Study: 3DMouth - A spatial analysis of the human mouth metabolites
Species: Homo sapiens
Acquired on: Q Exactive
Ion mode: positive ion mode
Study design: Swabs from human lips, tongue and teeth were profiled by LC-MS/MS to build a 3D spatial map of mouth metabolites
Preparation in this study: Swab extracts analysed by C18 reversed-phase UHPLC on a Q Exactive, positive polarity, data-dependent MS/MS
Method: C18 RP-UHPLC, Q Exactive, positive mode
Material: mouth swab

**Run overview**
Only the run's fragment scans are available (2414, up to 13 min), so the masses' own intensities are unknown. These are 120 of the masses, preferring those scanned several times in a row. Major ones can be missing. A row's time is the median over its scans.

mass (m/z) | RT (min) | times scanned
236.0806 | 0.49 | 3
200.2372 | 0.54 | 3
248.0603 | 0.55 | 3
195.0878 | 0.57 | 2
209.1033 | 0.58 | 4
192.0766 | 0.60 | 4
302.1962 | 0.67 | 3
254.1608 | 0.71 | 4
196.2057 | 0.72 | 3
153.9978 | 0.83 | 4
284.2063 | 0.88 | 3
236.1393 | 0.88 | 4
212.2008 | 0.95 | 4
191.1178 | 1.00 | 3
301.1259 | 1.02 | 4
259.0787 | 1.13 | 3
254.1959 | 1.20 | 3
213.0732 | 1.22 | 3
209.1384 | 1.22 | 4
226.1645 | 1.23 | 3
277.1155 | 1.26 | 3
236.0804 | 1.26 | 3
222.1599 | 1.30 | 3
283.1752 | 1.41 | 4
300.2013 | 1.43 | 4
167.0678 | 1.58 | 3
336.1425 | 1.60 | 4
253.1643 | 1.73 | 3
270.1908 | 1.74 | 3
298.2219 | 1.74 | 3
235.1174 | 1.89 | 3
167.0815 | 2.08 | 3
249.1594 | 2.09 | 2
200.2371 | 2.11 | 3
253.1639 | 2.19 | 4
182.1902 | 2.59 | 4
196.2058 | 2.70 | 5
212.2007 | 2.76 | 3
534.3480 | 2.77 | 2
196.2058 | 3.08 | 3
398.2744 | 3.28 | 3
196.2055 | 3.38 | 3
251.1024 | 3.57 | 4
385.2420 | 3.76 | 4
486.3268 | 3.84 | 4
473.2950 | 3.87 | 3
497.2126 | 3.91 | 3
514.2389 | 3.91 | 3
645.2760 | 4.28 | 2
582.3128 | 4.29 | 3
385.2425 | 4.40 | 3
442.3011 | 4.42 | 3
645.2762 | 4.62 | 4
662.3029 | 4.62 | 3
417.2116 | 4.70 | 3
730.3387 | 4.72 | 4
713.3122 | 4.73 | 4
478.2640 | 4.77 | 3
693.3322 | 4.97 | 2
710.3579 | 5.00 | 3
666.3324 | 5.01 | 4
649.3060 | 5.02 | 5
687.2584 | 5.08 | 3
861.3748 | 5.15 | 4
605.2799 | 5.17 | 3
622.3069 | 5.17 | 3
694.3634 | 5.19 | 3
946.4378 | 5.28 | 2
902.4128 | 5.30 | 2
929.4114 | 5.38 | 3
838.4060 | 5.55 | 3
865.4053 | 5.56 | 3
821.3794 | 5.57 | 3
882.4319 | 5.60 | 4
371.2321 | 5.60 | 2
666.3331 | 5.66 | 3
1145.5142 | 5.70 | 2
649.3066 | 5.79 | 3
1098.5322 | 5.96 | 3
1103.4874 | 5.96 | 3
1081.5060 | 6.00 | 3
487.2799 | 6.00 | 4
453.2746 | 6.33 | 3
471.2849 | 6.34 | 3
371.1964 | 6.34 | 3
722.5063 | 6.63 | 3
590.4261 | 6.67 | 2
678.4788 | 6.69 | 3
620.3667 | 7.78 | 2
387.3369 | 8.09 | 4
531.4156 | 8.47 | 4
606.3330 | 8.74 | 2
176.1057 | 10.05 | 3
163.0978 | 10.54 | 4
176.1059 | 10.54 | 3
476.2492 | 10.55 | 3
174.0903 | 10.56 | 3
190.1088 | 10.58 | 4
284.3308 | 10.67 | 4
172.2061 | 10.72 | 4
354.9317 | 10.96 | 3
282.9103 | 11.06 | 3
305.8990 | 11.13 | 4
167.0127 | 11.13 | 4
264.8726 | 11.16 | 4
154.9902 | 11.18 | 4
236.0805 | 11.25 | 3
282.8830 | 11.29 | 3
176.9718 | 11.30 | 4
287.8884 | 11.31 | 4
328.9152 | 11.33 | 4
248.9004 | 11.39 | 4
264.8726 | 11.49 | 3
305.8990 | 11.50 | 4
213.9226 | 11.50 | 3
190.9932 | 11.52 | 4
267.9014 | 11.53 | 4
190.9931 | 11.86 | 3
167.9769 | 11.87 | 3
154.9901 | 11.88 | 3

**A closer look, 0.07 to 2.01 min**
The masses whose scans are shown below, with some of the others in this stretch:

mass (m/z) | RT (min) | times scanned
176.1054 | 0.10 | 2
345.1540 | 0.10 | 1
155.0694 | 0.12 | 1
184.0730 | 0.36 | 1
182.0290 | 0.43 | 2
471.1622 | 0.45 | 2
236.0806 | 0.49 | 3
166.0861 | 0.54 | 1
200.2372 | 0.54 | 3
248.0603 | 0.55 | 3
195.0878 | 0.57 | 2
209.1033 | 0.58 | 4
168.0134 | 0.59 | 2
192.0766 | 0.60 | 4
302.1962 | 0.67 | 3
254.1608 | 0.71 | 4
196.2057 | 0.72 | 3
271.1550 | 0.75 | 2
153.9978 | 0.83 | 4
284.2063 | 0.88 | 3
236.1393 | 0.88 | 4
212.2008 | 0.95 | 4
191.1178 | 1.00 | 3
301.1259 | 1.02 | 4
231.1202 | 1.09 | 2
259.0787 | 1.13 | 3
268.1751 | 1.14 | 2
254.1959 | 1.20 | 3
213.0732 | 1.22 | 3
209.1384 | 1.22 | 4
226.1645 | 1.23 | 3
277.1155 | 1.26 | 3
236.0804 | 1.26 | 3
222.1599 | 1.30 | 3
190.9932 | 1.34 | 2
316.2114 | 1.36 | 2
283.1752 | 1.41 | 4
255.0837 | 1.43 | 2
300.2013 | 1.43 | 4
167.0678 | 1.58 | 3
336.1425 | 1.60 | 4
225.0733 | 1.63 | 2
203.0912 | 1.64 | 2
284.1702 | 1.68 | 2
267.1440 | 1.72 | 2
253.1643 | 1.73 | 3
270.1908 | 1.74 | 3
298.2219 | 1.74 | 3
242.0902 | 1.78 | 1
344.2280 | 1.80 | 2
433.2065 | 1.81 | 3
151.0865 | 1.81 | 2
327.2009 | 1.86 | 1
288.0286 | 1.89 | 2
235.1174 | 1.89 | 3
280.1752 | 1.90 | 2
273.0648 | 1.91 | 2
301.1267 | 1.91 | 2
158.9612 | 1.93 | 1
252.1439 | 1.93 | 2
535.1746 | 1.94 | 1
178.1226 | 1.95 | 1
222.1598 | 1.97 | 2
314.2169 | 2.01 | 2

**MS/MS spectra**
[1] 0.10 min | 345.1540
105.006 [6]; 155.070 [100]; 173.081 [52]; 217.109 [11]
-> Composition C14H26NaO8+; not identified further. This ion alone may not settle the call. Estimated probability 0.91.
Peak assignments: 217.109 C10H17O5+

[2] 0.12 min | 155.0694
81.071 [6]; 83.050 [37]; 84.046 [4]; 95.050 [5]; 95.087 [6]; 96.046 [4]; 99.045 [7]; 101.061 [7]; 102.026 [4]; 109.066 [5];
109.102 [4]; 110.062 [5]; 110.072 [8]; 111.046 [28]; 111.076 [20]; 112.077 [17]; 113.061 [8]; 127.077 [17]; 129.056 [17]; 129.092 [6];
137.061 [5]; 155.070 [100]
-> Composition C8H11O3+; not identified further. May be an in-source fragment. Estimated probability 0.91.
Peak assignments: 81.071 C6H9+ | 83.050 C5H7O+ | 95.050 C6H7O+ | 99.045 C5H7O2+ | 101.061 C5H9O2+ | 109.066 C7H9O+ | 111.046 C6H7O2+ | 113.061 C6H9O2+ | 127.077 C7H11O2+ | 129.056 C6H9O3+ | 137.061 C8H9O2+

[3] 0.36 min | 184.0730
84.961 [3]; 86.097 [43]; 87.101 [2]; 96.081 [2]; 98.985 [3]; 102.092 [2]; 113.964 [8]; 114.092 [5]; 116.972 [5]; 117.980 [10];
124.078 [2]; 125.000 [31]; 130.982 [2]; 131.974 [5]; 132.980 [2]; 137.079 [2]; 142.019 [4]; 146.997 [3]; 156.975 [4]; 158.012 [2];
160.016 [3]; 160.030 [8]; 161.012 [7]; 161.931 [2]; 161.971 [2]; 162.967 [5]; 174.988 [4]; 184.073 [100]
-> Composition C5H15NO4P+; not identified further. Estimated probability 1.00. Class: Organic phosphoric acids and derivatives.
Peak assignments: 86.097 C5H12N+ | 98.985 H4O4P+ | 102.092 C5H12NO+ | 125.000 C2H6O4P+ | 184.073 C5H15NO4P+ (precursor)

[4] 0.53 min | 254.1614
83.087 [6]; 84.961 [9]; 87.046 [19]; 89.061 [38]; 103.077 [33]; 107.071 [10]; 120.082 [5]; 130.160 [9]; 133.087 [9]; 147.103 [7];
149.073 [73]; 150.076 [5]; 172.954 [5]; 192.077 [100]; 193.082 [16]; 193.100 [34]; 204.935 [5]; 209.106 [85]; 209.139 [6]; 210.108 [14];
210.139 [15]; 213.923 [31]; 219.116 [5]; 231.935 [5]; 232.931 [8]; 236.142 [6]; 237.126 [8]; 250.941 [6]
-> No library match. No confident formula. Low-mass fragments fit 130.160 C8H20N+, 89.061 C4H9O2+, 83.087 C6H11+.

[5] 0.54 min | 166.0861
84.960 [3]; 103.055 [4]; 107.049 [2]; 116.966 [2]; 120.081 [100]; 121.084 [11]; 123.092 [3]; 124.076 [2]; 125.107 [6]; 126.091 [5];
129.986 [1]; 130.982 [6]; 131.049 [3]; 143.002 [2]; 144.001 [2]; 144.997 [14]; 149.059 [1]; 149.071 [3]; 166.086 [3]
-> Phenylalanine, NC(Cc1ccccc1)C(=O)O; C9H11NO2, [M+H]+. No standard was run. Estimated probability 0.92. Class: Carboxylic acids and derivatives.
Peak assignments: 120.081 C8H10N+ phenylalanine immonium | 166.086 C9H12NO2+ (precursor)
Chance of each structure for C9H11NO2 [M+H]+: Phenylalanine, NC(Cc1ccccc1)C(=O)O, p=0.92 | not listed, p=0.08

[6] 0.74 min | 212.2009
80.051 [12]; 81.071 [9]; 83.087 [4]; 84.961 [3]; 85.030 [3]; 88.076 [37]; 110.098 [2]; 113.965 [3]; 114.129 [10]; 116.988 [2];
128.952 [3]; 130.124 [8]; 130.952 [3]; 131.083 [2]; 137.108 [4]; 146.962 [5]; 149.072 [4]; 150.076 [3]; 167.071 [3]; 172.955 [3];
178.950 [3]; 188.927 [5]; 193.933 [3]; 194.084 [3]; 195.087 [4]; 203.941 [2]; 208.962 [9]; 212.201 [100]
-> Likely formula C13H25NO ([M+H]+, ion C13H26NO+). Estimated probability 0.80.
Peak assignments: 80.051 C5H6N+ | 81.071 C6H9+ | 83.087 C6H11+ | 88.076 C4H10NO+ | 110.098 C7H12N+ | 114.129 C7H16N+ | 130.124 C7H16NO+ | 212.201 C13H26NO+ (precursor)

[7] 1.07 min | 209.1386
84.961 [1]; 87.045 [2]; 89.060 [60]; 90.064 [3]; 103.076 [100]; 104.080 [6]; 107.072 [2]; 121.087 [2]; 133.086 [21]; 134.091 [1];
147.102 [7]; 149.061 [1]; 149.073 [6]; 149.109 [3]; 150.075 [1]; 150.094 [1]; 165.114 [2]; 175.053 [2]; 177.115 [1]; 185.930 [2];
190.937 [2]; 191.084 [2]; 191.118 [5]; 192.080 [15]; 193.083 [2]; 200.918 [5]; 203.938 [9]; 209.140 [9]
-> [M+H]+ of C9H20O5, probably COCCOCCOCCOCCO. Estimated probability 0.74. Class: Organooxygen compounds.
Peak assignments: 89.060 C4H9O2+ | 103.076 C5H11O2+ | 147.102 C7H15O3+ | 209.140 C9H21O5+ (precursor)
Chance of each structure for C9H20O5 [M+H]+: COCCOCCOCCOCCO, p=0.74 | not listed, p=0.26

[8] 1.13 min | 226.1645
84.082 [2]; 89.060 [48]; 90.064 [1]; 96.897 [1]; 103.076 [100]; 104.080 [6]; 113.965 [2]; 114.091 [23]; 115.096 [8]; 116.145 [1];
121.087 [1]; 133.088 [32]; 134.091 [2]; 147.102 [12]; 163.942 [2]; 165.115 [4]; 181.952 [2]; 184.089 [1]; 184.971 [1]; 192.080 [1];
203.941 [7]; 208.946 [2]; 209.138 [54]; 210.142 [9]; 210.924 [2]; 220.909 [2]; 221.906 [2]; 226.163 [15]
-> Elutes with scan 7, and the two masses fit one molecule, C9H20O5, as [M+H]+ there and [M+NH4]+ here. The ion is then C9H24NO5+.
Peak assignments: 89.060 C4H9O2+ | 103.076 C5H11O2+ | 147.102 C7H15O3+ | 209.138 C9H21O5+

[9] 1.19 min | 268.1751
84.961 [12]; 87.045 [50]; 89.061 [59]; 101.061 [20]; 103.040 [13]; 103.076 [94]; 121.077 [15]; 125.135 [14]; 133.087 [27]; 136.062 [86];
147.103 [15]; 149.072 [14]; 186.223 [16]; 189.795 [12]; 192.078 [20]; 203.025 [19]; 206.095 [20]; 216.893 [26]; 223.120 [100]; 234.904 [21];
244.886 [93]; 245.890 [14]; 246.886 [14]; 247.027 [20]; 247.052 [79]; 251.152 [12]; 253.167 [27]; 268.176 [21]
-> Composition C11H26NO6+; not identified further. Estimated probability 0.91.
Peak assignments: 87.045 C4H7O2+ | 89.061 C4H9O2+ | 101.061 C5H9O2+ | 103.040 C4H7O3+ | 103.076 C5H11O2+ | 147.103 C7H15O3+ | 223.120 C9H19O6+ | 251.152 C11H23O6+ | 268.176 C11H26NO6+ (precursor)

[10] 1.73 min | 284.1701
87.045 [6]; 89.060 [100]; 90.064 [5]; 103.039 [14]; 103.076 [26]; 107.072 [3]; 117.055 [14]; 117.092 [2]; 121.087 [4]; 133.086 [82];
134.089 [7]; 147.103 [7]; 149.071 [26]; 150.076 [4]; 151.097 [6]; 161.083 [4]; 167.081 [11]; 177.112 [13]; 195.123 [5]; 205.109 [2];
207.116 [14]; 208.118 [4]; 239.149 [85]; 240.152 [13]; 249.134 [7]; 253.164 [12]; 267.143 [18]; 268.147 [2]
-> Likely formula C11H22O7 ([M+NH4]+, ion C11H26NO7+). Estimated probability 1.00.
Peak assignments: 87.045 C4H7O2+ | 89.060 C4H9O2+ | 103.039 C4H7O3+ | 103.076 C5H11O2+ | 117.055 C5H9O3+ | 147.103 C7H15O3+ | 151.097 C6H15O4+ | 177.112 C8H17O4+ | 195.123 C8H19O5+ | 239.149 C10H23O6+ | 249.134 C11H21O6+ | 267.143 C11H23O7+
Chance of each structure for C11H22O7 [M+NH4]+: O=COCCOCCOCCOCCOCCO (in silico), p=0.18 | not listed, p=0.82

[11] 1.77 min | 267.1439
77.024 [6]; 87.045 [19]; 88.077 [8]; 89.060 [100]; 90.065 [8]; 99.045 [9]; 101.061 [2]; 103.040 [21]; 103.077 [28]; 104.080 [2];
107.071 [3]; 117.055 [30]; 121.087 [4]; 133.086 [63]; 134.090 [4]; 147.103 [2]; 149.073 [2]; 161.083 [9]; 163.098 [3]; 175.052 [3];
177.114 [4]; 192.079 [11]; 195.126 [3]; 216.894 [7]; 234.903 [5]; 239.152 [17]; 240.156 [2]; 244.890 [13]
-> Comes out with scan 10, and the two masses fit one molecule, C11H22O7, as [M+NH4]+ there and [M+H]+ here. So this ion is probably C11H23O7+.
Peak assignments: 77.024 C2H5O3+ | 87.045 C4H7O2+ | 89.060 C4H9O2+ | 99.045 C5H7O2+ | 103.040 C4H7O3+ | 103.077 C5H11O2+ | 117.055 C5H9O3+ | 161.083 C7H13O4+
Chance of each structure for C11H22O7 [M+H]+: O=COCCOCCOCCOCCOCCO (in silico), p=0.11 | not listed, p=0.89

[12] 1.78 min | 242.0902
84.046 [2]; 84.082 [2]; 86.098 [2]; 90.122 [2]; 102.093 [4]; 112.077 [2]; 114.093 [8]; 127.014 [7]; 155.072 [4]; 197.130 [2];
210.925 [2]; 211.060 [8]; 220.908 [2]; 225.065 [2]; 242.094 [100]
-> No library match. No confident formula. Neutral losses: NH3 to 225.065. Low-mass fragments fit 86.098 C5H12N+, 84.082 C5H10N+, 84.046 C4H6NO+.

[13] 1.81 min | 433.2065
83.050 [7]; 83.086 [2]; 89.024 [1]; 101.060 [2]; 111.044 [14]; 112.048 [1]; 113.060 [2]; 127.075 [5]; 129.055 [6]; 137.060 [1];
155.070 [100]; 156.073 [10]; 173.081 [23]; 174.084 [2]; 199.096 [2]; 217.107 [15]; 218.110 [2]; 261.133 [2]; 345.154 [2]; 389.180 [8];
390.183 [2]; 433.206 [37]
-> Tentatively 1,4,7,14,17,20-hexaoxacyclohexacosane-8,13,21,26-tetrone, O=C1CCCCC(=O)OCCOCCOC(=O)CCCCC(=O)OCCOCCO1 (C20H32O10, [M+H]+). Estimated probability 0.67. Class: Carboxylic acids and derivatives.
Peak assignments: 83.050 C5H7O+ | 111.044 C6H7O2+ | 127.075 C7H11O2+ | 129.055 C6H9O3+ | 173.081 C8H13O4+ | 217.107 C10H17O5+ | 389.180 C18H29O9+ | 433.206 C20H33O10+ (precursor)
Chance of each structure for C20H32O10 [M+H]+: 1,4,7,14,17,20-hexaoxacyclohexacosane-8,13,21,26-tetrone, O=C1CCCCC(=O)OCCOCCOC(=O)CCCCC(=O)OCCOCCO1, p=0.67 | not listed, p=0.33

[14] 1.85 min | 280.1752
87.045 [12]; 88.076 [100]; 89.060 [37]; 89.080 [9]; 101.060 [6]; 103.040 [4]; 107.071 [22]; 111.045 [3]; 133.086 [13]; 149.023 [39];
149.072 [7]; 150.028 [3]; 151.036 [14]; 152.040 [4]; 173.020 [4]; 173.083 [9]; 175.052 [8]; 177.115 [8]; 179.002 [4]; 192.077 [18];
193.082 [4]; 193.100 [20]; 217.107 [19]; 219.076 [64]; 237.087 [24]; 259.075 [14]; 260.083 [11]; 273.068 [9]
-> Tentative composition C12H26NO6+. This scan alone may not settle the call.

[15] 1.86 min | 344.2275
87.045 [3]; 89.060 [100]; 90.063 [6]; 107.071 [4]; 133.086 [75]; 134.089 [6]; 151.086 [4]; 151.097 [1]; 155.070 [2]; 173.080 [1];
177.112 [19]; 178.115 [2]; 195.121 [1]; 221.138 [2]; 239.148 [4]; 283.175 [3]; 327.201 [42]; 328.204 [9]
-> heptaethylene glycol, OCCOCCOCCOCCOCCOCCOCCO; C14H30O8, [M+NH4]+. No standard was run. Estimated probability 0.96. Class: Organooxygen compounds.
Peak assignments: 89.060 C4H9O2+ | 177.112 C8H17O4+ | 327.201 C14H31O8+
Chance of each structure for C14H30O8 [M+NH4]+: heptaethylene glycol, OCCOCCOCCOCCOCCOCCOCCO, p=0.96 | not listed, p=0.04

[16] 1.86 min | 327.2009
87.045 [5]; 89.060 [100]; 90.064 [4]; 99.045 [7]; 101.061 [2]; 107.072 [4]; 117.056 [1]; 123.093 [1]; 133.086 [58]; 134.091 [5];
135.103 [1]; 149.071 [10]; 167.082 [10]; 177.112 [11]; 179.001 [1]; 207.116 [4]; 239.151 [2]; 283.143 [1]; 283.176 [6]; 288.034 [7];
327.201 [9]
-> Elutes with scan 15, and the two masses fit one molecule, C14H30O8, as [M+NH4]+ there and [M+H]+ here. That would make the ion C14H31O8+.
Peak assignments: 87.045 C4H7O2+ | 89.060 C4H9O2+ | 99.045 C5H7O2+ | 177.112 C8H17O4+ | 283.176 C12H27O7+ | 327.201 C14H31O8+ (precursor)

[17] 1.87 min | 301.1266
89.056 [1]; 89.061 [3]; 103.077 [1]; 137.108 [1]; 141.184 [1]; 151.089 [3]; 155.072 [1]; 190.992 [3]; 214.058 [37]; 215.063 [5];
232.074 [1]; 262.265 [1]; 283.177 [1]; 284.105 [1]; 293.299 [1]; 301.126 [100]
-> Likely formula C13H18N4O3 ([M+Na]+, ion C13H18N4NaO3+). This ion alone may not settle the call. Estimated probability 0.79.
Peak assignments: 151.089 C8H11N2O+ | 214.058 C9H9N3NaO2+ | 301.126 C13H18N4NaO3+ (precursor)

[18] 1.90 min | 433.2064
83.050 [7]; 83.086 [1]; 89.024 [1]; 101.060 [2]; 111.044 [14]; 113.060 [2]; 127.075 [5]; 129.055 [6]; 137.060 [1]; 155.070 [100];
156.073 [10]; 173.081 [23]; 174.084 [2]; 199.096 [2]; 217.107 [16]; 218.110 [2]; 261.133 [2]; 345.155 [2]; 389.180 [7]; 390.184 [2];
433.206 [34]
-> Tentatively 1,4,7,14,17,20-hexaoxacyclohexacosane-8,13,21,26-tetrone, O=C1CCCCC(=O)OCCOCCOC(=O)CCCCC(=O)OCCOCCO1 (C20H32O10, [M+H]+). Estimated probability 0.67. Class: Carboxylic acids and derivatives.
Peak assignments: 83.050 C5H7O+ | 111.044 C6H7O2+ | 127.075 C7H11O2+ | 129.055 C6H9O3+ | 173.081 C8H13O4+ | 217.107 C10H17O5+ | 389.180 C18H29O9+ | 433.206 C20H33O10+ (precursor)
Chance of each structure for C20H32O10 [M+H]+: 1,4,7,14,17,20-hexaoxacyclohexacosane-8,13,21,26-tetrone, O=C1CCCCC(=O)OCCOCCOC(=O)CCCCC(=O)OCCOCCO1, p=0.67 | not listed, p=0.33

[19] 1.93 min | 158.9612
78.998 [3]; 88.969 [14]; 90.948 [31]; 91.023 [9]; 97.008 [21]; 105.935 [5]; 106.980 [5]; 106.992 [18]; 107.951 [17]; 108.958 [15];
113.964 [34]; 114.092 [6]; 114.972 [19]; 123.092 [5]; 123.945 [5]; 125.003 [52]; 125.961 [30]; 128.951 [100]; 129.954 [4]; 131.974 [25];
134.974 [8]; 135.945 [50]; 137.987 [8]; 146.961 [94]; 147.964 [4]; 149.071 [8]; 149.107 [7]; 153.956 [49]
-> Reads as inorganic or metal-containing ion. Estimated probability 0.80.

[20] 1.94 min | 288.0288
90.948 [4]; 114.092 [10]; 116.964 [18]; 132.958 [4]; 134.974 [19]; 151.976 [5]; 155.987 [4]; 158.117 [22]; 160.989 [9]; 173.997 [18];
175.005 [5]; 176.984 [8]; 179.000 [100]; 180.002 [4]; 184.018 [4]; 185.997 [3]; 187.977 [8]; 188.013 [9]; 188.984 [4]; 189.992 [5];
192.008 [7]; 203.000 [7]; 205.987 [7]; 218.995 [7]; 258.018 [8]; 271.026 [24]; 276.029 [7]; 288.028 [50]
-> Probably not a sample metabolite as such: iron adduct ion, FeC10H16O6+. Estimated probability 0.79.

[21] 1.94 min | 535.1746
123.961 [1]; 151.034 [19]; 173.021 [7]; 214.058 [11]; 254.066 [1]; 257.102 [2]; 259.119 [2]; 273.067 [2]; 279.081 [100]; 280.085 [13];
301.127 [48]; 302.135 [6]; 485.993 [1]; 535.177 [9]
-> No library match. Candidate ion formulas, none certain: C25H31N2O9S+, score 0.11.

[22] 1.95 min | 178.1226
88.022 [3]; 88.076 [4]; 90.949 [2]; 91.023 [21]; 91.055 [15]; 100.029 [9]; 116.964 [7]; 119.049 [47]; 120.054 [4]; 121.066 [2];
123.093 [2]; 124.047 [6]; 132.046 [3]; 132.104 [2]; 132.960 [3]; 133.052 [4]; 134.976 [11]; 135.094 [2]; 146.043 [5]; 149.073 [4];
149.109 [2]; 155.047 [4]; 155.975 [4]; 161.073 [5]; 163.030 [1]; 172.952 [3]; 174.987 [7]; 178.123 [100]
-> Composition C11H16NO+; not identified further. This scan alone may not settle the call.

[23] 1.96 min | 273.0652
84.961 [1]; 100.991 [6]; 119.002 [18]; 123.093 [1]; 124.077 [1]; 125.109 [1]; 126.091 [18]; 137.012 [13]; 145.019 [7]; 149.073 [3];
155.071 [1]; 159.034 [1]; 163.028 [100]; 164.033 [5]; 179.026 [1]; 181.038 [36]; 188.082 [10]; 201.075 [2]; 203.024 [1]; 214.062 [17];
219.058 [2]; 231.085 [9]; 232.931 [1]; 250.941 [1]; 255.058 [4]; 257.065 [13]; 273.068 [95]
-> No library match. Candidate ion formulas, none certain: C9H13N4O4S+, score 0.15; C7H18N2O5PS+, score 0.08.

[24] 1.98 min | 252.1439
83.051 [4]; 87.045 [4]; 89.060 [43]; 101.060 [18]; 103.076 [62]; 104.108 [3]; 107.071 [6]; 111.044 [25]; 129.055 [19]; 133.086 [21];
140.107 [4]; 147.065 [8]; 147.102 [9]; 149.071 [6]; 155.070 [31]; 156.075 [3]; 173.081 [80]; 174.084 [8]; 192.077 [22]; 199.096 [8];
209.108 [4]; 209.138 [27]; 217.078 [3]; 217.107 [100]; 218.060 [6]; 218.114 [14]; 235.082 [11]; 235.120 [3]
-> [M+NH4]+ of C10H18O6; a weak lead is 6-[2-(2-hydroxyethoxy)ethoxy]-6-oxohexanoic acid, O=C(O)CCCCC(=O)OCCOCCO or something close to it. Estimated probability 0.52.
Peak assignments: 89.060 C4H9O2+ | 101.060 C5H9O2+ | 103.076 C5H11O2+ | 107.071 C4H11O3+ | 111.044 C6H7O2+ | 129.055 C6H9O3+ | 147.065 C6H11O4+ | 147.102 C7H15O3+ | 173.081 C8H13O4+ | 199.096 C10H15O4+ | 209.138 C9H21O5+ | 217.107 C10H17O5+
Chance of each structure for C10H18O6 [M+NH4]+: 6-[2-(2-hydroxyethoxy)ethoxy]-6-oxohexanoic acid, O=C(O)CCCCC(=O)OCCOCCO, p=0.41 | bis(2-hydroxyethyl) hexanedioate, O=C(CCCCC(=O)OCCO)OCCO, p=0.22 | bis(2-hydroxyethyl) 3-methylpentanedioate, CC(CC(=O)OCCO)CC(=O)OCCO, p=0.04 | not listed, p=0.33

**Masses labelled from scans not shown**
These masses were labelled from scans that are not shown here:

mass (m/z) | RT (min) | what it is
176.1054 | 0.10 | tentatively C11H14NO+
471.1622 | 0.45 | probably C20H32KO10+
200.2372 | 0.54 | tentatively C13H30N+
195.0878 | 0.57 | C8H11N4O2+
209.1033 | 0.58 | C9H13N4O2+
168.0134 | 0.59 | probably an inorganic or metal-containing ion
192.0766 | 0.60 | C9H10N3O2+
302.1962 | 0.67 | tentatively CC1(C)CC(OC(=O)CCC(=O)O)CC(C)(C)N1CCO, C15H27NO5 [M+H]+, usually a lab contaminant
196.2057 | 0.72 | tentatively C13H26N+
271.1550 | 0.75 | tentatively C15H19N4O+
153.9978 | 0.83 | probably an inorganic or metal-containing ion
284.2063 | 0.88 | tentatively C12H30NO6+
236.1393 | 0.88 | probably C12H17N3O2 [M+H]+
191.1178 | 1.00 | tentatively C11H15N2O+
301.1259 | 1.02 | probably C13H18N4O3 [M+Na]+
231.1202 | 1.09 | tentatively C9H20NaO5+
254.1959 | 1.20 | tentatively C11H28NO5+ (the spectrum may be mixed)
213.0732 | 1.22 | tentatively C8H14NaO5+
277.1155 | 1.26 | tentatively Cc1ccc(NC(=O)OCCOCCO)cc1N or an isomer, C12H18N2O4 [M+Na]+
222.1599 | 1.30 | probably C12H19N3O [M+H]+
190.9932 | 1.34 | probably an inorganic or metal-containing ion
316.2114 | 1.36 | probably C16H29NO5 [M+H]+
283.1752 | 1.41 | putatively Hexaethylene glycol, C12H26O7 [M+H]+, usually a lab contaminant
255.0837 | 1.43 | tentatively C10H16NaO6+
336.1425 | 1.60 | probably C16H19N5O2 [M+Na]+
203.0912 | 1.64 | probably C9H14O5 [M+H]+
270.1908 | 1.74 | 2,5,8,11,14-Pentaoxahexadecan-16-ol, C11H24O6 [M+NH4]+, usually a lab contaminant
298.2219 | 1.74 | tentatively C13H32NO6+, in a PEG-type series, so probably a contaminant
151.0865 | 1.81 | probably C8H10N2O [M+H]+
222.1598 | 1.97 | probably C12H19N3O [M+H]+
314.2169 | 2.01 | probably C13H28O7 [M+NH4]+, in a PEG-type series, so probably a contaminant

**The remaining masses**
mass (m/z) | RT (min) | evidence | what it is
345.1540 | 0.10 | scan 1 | probably C14H26NaO8+
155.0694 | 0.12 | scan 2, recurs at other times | C8H11O3+ (perhaps background, or a peak's tail)
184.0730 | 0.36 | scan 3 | C5H15NO4P+
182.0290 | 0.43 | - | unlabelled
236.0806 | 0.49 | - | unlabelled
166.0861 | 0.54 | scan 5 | Phenylalanine, C9H11NO2 [M+H]+
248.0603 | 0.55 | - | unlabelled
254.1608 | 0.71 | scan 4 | unlabelled
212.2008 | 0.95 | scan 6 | probably C13H25NO [M+H]+
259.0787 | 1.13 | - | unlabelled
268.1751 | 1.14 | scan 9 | C11H26NO6+
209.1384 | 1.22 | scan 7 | likely COCCOCCOCCOCCO, C9H20O5 [M+H]+, usually a lab contaminant
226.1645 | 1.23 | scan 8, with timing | probably [M+NH4]+ of the molecule that gives 209.1384 (likely COCCOCCOCCOCCO), usually a lab contaminant
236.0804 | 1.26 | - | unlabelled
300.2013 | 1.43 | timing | probably [M+NH4]+ of the molecule that gives 283.1752 (putatively Hexaethylene glycol), usually a lab contaminant
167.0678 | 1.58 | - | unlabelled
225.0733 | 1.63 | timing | probably [M+Na]+ of the molecule that gives 203.0912 (C9H14O5)
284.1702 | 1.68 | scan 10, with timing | probably [M+NH4]+ of the molecule that gives 267.1440 (C11H22O7)
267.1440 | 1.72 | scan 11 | probably C11H22O7 [M+H]+
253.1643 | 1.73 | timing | probably [M+H]+ of the molecule that gives 270.1908 (2,5,8,11,14-Pentaoxahexadecan-16-ol), usually a lab contaminant
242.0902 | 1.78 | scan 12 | unlabelled
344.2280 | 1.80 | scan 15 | heptaethylene glycol, C14H30O8 [M+NH4]+, usually a lab contaminant
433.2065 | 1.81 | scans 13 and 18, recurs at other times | tentatively 1,4,7,14,17,20-hexaoxacyclohexacosane-8,13,21,26-tetrone, C20H32O10 [M+H]+, usually a lab contaminant (perhaps background, or a peak's tail)
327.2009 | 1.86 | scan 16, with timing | probably [M+H]+ of the molecule that gives 344.2280 (heptaethylene glycol), usually a lab contaminant
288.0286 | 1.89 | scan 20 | probably an iron adduct ion
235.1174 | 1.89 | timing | probably [M+H]+ of the molecule that gives 252.1439 (C10H18O6), usually a lab contaminant
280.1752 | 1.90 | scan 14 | tentatively C12H26NO6+
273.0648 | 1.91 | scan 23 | unlabelled
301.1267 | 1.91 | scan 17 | probably C13H18N4O3 [M+Na]+
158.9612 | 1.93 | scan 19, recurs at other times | probably an inorganic or metal-containing ion (perhaps background, or a peak's tail)
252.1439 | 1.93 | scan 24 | tentatively 6-[2-(2-hydroxyethoxy)ethoxy]-6-oxohexanoic acid or an isomer, C10H18O6 [M+NH4]+, usually a lab contaminant
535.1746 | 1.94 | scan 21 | unlabelled
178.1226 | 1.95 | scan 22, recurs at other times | probably C11H16NO+ (perhaps background, or a peak's tail)

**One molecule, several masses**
- At 1.22 min, 2 masses probably come from one molecule, likely COCCOCCOCCOCCO (C9H20O5), usually a lab contaminant: 209.1384 [M+H]+ and 226.1645 [M+NH4]+.
- At 1.41 min, 2 masses probably come from one molecule, putatively Hexaethylene glycol (C12H26O7), usually a lab contaminant: 283.1752 [M+H]+ and 300.2013 [M+NH4]+.
- At 1.64 min, 2 masses probably come from one molecule, C9H14O5: 203.0912 [M+H]+ and 225.0733 [M+Na]+.
- At 1.72 min, 2 masses probably come from one molecule, C11H22O7: 267.1440 [M+H]+ and 284.1702 [M+NH4]+.
- At 1.74 min, 2 masses probably come from one molecule, 2,5,8,11,14-Pentaoxahexadecan-16-ol (C11H24O6), usually a lab contaminant: 270.1908 [M+NH4]+ and 253.1643 [M+H]+.
- At 1.80 min, 2 masses probably come from one molecule, heptaethylene glycol (C14H30O8), usually a lab contaminant: 344.2280 [M+NH4]+ and 327.2009 [M+H]+.
- At 1.93 min, 2 masses probably come from one molecule, tentatively 6-[2-(2-hydroxyethoxy)ethoxy]-6-oxohexanoic acid or an isomer (C10H18O6), usually a lab contaminant: 252.1439 [M+NH4]+ and 235.1174 [M+H]+.